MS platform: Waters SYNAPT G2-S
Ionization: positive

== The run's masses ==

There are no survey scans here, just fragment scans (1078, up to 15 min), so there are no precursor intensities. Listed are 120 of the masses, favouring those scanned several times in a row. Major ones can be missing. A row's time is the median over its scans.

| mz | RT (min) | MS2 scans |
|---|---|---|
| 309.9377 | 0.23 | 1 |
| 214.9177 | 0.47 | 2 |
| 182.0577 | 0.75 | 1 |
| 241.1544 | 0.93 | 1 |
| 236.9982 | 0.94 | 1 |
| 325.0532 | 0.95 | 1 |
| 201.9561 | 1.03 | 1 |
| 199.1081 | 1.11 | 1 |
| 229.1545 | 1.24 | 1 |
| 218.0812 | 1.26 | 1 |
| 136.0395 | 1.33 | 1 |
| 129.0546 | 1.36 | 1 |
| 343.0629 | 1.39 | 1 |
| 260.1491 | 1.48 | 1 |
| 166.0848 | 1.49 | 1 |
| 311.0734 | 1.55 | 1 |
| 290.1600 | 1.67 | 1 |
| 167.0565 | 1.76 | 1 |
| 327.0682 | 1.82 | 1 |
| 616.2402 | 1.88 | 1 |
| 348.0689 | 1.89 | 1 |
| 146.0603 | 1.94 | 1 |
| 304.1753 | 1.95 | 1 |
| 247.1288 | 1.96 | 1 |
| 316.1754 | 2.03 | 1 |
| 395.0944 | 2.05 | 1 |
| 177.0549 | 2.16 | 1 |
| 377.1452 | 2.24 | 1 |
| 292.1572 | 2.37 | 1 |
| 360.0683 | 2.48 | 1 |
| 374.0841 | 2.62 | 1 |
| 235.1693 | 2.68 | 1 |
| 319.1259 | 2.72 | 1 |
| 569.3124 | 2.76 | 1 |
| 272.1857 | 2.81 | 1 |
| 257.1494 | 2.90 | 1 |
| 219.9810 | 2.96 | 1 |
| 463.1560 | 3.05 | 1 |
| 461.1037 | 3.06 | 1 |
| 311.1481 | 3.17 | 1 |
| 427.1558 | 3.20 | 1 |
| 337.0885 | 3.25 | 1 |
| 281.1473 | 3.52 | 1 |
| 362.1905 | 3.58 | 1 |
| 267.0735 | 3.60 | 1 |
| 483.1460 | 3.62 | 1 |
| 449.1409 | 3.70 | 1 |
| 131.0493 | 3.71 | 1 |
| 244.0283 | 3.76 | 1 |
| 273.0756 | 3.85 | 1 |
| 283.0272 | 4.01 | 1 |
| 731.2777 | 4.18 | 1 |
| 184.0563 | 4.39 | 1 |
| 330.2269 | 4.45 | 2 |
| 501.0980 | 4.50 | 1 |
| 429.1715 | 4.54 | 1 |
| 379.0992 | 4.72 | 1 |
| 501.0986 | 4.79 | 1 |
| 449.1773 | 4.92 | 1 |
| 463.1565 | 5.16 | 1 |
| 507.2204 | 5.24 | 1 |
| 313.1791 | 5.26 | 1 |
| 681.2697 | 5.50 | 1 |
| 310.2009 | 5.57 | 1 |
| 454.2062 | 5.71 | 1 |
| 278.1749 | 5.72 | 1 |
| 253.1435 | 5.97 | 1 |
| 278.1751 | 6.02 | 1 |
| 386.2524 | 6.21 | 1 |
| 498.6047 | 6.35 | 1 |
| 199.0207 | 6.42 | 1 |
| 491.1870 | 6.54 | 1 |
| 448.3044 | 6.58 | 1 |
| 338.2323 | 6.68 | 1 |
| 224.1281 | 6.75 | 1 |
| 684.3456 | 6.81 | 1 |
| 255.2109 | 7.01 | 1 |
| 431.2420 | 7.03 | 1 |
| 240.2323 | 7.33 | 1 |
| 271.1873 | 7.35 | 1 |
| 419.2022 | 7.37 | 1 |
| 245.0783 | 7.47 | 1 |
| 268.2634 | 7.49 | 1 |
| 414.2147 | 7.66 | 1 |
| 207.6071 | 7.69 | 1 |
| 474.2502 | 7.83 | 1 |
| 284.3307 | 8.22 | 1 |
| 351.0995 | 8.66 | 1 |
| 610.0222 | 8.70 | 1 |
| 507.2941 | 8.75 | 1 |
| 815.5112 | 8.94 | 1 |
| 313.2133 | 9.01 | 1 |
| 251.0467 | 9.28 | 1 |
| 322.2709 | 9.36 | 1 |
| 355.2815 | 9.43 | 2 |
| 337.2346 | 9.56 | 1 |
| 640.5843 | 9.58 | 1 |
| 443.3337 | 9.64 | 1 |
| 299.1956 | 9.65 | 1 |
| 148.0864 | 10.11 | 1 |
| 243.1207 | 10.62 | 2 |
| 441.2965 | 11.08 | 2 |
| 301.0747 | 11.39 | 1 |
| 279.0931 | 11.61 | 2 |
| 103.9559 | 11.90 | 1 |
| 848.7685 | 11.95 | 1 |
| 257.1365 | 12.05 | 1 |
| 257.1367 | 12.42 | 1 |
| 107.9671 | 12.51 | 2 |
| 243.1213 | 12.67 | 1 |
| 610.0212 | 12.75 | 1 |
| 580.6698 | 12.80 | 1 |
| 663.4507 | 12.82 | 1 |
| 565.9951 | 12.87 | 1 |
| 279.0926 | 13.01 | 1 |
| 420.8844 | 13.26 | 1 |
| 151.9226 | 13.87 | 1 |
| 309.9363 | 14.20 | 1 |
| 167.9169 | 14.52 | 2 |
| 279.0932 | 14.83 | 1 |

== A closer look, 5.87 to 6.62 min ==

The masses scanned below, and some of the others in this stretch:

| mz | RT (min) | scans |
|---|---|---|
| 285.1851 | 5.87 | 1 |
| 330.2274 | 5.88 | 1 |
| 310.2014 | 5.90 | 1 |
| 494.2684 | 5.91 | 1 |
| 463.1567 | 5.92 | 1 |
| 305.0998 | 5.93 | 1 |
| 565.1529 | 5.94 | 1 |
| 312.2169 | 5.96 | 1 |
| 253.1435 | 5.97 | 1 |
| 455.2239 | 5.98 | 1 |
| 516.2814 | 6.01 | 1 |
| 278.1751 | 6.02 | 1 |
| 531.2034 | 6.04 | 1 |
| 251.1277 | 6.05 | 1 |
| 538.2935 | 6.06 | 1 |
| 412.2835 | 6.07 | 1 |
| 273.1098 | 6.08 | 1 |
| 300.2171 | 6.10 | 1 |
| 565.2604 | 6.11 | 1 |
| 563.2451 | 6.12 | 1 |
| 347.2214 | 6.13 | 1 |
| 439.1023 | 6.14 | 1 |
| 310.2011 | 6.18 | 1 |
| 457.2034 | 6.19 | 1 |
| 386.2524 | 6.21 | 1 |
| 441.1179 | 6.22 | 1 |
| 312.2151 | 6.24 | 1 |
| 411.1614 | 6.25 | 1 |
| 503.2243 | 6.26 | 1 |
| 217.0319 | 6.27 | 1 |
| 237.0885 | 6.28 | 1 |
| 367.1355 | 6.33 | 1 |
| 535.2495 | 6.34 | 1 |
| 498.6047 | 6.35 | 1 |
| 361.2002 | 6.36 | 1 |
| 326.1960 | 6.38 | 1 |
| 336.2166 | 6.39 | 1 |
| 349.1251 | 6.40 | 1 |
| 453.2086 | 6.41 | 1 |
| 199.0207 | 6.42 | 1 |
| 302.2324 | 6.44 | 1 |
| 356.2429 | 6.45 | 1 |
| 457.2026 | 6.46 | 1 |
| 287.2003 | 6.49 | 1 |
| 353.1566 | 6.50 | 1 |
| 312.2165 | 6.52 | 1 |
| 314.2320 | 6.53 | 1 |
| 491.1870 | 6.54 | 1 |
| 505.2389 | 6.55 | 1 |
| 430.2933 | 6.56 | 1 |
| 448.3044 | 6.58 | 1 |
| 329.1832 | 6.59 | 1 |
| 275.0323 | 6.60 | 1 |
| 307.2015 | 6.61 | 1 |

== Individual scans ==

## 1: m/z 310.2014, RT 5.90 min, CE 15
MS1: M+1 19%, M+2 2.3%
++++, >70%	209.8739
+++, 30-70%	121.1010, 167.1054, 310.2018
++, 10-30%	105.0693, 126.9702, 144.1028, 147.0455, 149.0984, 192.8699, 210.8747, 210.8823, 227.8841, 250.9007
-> Tentative composition C17H28NO4+. Much of the strong signal is not assigned to this ion.

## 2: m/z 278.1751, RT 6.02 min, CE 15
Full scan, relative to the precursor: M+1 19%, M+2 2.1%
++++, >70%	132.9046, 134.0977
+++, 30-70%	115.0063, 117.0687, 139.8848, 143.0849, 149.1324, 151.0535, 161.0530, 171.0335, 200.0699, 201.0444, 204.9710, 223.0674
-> Tentative composition C16H24NO3+. Much of the strong signal is not assigned to this ion.

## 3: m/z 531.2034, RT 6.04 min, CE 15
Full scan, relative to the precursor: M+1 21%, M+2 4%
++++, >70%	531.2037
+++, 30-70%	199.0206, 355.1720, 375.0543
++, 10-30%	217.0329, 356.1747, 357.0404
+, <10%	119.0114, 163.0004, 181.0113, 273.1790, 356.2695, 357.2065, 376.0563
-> Ion C22H36NaO13+, likely [M+Na]+ of C22H36O13; structure open.
Annotated peaks: m/z 531.2037 precursor; m/z 375.0543 C12H16NaO12+; m/z 357.2065 C20H30NaO4+; m/z 357.0404 C12H14NaO11+; m/z 355.1720 C16H28NaO7+; m/z 199.0206 C6H8NaO6+; m/z 181.0113 C6H6NaO5+; m/z 163.0004 C6H4NaO4+; m/z 119.0114 C5H4NaO2+

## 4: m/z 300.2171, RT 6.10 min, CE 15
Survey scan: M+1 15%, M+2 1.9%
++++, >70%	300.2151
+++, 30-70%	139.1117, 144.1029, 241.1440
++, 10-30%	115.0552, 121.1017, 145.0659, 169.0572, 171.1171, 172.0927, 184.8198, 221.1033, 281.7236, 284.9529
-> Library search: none. Formula candidates: C16H30NO4+ 0.32. Losses from the precursor: C3H9N to 241.1440. By mass alone: 144.1029 C7H14NO2+, 121.1017 C9H13+.

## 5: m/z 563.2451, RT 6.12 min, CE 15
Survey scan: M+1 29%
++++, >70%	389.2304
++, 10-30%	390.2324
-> Tentative composition C27H40NaO11+.
Chance of each structure for C27H40O11 [M+Na]+: Tetrahydroaldosterone-3-glucuronide, CC12CCC(OC3OC(C(=O)O)C(O)C(O)C3O)CC1CCC1C2C2CC3(C(O)O2)C(C(=O)CO)CCC13 4%; CC12CCC(O)CC1CCC1C2C(=O)CC2(C)C1CCC2(O)C(=O)COC1OC(C(=O)O)C(O)C(O)C1O 3%; CC12CCC(OC3OC(C(=O)O)C(O)C(O)C3O)CC1CCC1C2C(=O)CC2(C)C1CCC2(O)C(=O)CO 3%; none of these 90%

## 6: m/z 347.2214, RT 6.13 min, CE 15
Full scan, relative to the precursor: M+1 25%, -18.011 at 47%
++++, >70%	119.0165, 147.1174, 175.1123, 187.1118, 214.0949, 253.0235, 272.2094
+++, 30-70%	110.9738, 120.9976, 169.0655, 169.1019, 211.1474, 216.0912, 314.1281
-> Tentative composition C21H31O4+. Much of the strong signal is not assigned to this ion.

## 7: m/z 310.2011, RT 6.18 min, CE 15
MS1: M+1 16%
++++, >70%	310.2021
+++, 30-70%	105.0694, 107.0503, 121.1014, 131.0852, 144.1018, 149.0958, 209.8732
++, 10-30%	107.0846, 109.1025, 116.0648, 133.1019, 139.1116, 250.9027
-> Tentative composition C17H28NO4+.

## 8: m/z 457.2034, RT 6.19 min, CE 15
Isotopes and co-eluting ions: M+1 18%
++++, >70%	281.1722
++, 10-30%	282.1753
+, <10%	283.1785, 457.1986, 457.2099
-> Likely metal adduct ion.

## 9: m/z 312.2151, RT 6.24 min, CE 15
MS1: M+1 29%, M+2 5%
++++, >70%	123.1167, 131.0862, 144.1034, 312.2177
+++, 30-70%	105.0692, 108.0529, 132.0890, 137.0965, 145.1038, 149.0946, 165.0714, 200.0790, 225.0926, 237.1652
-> Tentative composition C17H30NO4+. This scan alone may not settle the call. Much of the strong signal is not assigned to this ion.

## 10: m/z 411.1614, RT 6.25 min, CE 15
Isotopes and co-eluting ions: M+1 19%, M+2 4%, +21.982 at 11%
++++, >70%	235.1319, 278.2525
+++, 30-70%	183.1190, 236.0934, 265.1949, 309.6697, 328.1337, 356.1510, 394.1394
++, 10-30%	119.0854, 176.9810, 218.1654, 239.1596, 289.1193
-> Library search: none. No formula scored well. Losses from the precursor: C6H8O6 to 235.1319. By mass alone: 119.0854 C9H11+.

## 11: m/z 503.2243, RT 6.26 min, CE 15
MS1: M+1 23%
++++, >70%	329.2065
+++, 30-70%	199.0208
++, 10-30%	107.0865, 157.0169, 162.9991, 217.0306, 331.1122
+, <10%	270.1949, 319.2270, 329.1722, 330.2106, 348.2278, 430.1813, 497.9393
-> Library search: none. Formula candidates: C22H35N2O11+ 0.09. By mass alone: 107.0865 C8H11+.

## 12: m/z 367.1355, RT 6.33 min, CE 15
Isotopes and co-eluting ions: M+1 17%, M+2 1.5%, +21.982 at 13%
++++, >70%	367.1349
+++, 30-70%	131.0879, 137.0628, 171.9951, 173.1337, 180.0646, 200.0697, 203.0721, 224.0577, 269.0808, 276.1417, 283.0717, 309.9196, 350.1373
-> Tentative composition C16H24NaO8+. The call may need more than this one scan. Much of the strong signal is not assigned to this ion.

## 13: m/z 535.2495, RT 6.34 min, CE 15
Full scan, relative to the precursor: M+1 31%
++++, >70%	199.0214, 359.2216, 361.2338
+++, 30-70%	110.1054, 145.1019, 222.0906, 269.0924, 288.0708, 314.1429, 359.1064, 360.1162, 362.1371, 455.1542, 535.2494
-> Tentative composition C26H40NaO10+. This scan alone may not settle the call.
Annotated peaks: m/z 535.2494 precursor; m/z 361.2338 C20H34NaO4+; m/z 199.0214 C6H8NaO6+; m/z 145.1019 C11H13+

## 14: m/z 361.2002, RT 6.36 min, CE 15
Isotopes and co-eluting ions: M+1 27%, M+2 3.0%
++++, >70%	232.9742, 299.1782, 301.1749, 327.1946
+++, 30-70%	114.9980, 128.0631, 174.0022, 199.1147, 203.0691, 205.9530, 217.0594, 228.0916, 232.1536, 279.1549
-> Tentative composition C21H29O5+. This scan alone may not settle the call. Much of the strong signal is not assigned to this ion.

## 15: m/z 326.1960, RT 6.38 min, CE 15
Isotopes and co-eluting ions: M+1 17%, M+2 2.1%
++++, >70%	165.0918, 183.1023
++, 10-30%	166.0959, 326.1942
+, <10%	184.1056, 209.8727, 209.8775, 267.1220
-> Tentative composition C17H28NO5+.
Annotated peaks: m/z 326.1942 precursor; m/z 267.1220 C14H19O5+ loss of C3H9N; m/z 183.1023 C10H15O3+; m/z 165.0918 C10H13O2+

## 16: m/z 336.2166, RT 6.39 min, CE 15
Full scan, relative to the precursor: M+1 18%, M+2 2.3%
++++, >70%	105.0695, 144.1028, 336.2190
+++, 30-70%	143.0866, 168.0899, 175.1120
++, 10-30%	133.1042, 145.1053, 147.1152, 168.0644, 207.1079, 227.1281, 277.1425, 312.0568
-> Tentative composition C19H30NO4+.
Annotated peaks: m/z 336.2190 precursor; m/z 277.1425 C16H21O4+ loss of C3H9N; m/z 227.1281 C12H19O4+; m/z 175.1120 C12H15O+; m/z 168.0644 C8H10NO3+; m/z 144.1028 C7H14NO2+; m/z 143.0866 C11H11+; m/z 105.0695 C8H9+

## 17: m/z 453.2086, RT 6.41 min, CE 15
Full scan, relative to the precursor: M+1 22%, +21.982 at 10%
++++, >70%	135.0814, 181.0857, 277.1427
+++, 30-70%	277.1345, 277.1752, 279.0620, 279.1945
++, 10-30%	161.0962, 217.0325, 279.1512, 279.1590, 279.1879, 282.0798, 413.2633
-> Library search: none. No formula scored well. Losses from the precursor: C6H8O6 to 277.1752. By mass alone: 135.0814 C9H11O+.

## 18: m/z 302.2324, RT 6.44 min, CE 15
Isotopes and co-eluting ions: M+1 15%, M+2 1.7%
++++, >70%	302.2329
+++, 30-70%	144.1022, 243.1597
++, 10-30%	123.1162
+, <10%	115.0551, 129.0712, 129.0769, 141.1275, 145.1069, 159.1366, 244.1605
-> Probably CAR 9:0, C16H31NO4, as [M+H]+.
Annotated peaks: m/z 302.2329 precursor; m/z 243.1597 C13H23O4+ loss of C3H9N; m/z 144.1022 C7H14NO2+; m/z 141.1275 C9H17O+; m/z 129.0712 C10H9+; m/z 123.1162 C9H15+; m/z 115.0551 C9H7+

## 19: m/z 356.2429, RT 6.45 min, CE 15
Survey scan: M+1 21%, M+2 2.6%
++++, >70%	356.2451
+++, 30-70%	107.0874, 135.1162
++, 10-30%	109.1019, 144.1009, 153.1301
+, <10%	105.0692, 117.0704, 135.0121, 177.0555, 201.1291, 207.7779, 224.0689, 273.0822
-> Tentative composition C19H34NO5+.

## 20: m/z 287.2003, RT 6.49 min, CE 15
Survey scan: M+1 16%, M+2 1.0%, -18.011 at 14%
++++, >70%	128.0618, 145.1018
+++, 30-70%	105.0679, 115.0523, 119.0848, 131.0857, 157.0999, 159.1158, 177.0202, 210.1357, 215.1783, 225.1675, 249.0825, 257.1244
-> Tentative composition C19H27O2+. Much of the strong signal is not assigned to this ion.

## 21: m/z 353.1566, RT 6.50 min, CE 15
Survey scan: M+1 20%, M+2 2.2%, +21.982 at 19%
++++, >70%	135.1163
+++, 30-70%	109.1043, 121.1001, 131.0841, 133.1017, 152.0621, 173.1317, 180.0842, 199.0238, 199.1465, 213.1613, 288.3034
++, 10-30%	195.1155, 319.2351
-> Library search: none. No formula scored well. By mass alone: 133.1017 C10H13+.

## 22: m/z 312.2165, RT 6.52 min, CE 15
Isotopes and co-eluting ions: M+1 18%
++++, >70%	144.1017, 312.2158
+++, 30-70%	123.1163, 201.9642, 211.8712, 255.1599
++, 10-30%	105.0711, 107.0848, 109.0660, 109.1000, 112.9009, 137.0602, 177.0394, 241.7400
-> Tentative composition C17H30NO4+. Much of the strong signal is not assigned to this ion.

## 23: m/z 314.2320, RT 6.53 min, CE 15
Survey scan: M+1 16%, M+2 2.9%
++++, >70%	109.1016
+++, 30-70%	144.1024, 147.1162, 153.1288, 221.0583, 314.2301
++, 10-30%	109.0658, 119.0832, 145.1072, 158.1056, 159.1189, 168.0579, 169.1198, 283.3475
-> Tentative composition C17H32NO4+. Much of the strong signal is not assigned to this ion.

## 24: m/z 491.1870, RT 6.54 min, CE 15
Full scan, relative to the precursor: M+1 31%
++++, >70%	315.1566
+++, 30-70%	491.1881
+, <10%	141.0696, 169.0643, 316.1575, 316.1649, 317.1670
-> Ion C23H32NaO10+, likely [M+Na]+ of C23H32O10; structure open.
Annotated peaks: m/z 491.1881 precursor; m/z 315.1566 C17H24NaO4+; m/z 169.0643 C12H9O+; m/z 141.0696 C11H9+

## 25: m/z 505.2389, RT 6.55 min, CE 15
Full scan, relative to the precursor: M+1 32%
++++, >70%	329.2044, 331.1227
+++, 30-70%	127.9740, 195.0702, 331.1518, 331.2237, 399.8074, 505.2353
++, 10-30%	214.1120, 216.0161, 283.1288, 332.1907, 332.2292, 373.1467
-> Tentative composition C25H38NaO9+. This scan alone may not settle the call.

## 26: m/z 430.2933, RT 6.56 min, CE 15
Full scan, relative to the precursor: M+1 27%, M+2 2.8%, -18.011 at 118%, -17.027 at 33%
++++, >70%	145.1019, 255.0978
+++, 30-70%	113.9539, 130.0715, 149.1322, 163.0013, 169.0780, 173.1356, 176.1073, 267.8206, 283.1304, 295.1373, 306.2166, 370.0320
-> Tentative composition C26H40NO4+. This scan alone may not settle the call. Much of the strong signal is not assigned to this ion.

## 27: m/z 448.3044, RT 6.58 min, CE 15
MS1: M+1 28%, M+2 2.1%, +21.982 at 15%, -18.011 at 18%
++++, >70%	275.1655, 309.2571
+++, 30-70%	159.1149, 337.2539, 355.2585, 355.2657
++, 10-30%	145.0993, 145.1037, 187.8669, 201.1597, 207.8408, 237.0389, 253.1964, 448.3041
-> Tentative composition C26H42NO5+. Much of the strong signal is not assigned to this ion.

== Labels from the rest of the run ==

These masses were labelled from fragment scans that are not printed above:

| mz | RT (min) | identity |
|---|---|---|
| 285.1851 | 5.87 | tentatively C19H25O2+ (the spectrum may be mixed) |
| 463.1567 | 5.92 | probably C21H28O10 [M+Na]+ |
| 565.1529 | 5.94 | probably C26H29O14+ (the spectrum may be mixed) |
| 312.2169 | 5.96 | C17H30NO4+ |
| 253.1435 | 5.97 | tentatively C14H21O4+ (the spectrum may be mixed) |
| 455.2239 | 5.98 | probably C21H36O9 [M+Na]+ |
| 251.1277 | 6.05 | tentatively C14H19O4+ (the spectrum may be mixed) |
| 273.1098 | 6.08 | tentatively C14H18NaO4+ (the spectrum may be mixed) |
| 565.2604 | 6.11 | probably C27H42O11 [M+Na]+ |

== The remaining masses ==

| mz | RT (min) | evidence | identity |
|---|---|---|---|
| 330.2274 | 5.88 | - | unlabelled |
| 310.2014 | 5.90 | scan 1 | tentatively C17H28NO4+ (the spectrum may be mixed) |
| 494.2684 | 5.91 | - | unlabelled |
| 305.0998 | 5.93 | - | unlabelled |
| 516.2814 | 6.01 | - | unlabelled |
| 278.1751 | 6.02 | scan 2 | tentatively C16H24NO3+ (the spectrum may be mixed) |
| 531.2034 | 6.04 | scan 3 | probably C22H36O13 [M+Na]+ |
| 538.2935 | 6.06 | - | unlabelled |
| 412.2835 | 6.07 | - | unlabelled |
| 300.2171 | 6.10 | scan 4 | unlabelled |
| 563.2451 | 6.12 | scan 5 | tentatively C27H40NaO11+ |
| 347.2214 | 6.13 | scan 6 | tentatively C21H31O4+ (the spectrum may be mixed) |
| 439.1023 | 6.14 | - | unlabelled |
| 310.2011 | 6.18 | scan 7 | tentatively C17H28NO4+ |
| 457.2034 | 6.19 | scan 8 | probably a metal adduct ion |
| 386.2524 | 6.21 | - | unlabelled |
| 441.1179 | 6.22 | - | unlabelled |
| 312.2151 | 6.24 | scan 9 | tentatively C17H30NO4+ (the spectrum may be mixed) |
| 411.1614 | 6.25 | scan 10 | unlabelled |
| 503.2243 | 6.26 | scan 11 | unlabelled |
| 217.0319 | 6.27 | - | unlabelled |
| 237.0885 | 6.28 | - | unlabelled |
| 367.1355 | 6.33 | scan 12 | tentatively C16H24NaO8+ (the spectrum may be mixed) |
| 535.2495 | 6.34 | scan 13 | tentatively C26H40NaO10+ |
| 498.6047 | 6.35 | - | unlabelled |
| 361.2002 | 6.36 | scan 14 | tentatively C21H29O5+ (the spectrum may be mixed) |
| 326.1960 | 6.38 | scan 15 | tentatively C17H28NO5+ |
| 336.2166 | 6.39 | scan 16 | tentatively C19H30NO4+ |
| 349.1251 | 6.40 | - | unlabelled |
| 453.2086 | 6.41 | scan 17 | unlabelled |
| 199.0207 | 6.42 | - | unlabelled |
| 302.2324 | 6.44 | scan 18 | likely CAR 9:0, C16H31NO4 [M+H]+ |
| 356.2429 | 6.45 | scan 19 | tentatively C19H34NO5+ |
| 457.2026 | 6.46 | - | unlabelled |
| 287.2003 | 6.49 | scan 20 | tentatively C19H27O2+ (the spectrum may be mixed) |
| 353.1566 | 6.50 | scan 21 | unlabelled |
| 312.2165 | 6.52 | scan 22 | tentatively C17H30NO4+ (the spectrum may be mixed) |
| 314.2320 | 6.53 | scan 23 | tentatively C17H32NO4+ (the spectrum may be mixed) |
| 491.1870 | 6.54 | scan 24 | probably C23H32O10 [M+Na]+ |
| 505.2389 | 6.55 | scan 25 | tentatively C25H38NaO9+ |
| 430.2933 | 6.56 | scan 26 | tentatively C26H40NO4+ (the spectrum may be mixed) |
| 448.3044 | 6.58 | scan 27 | tentatively C26H42NO5+ (the spectrum may be mixed) |
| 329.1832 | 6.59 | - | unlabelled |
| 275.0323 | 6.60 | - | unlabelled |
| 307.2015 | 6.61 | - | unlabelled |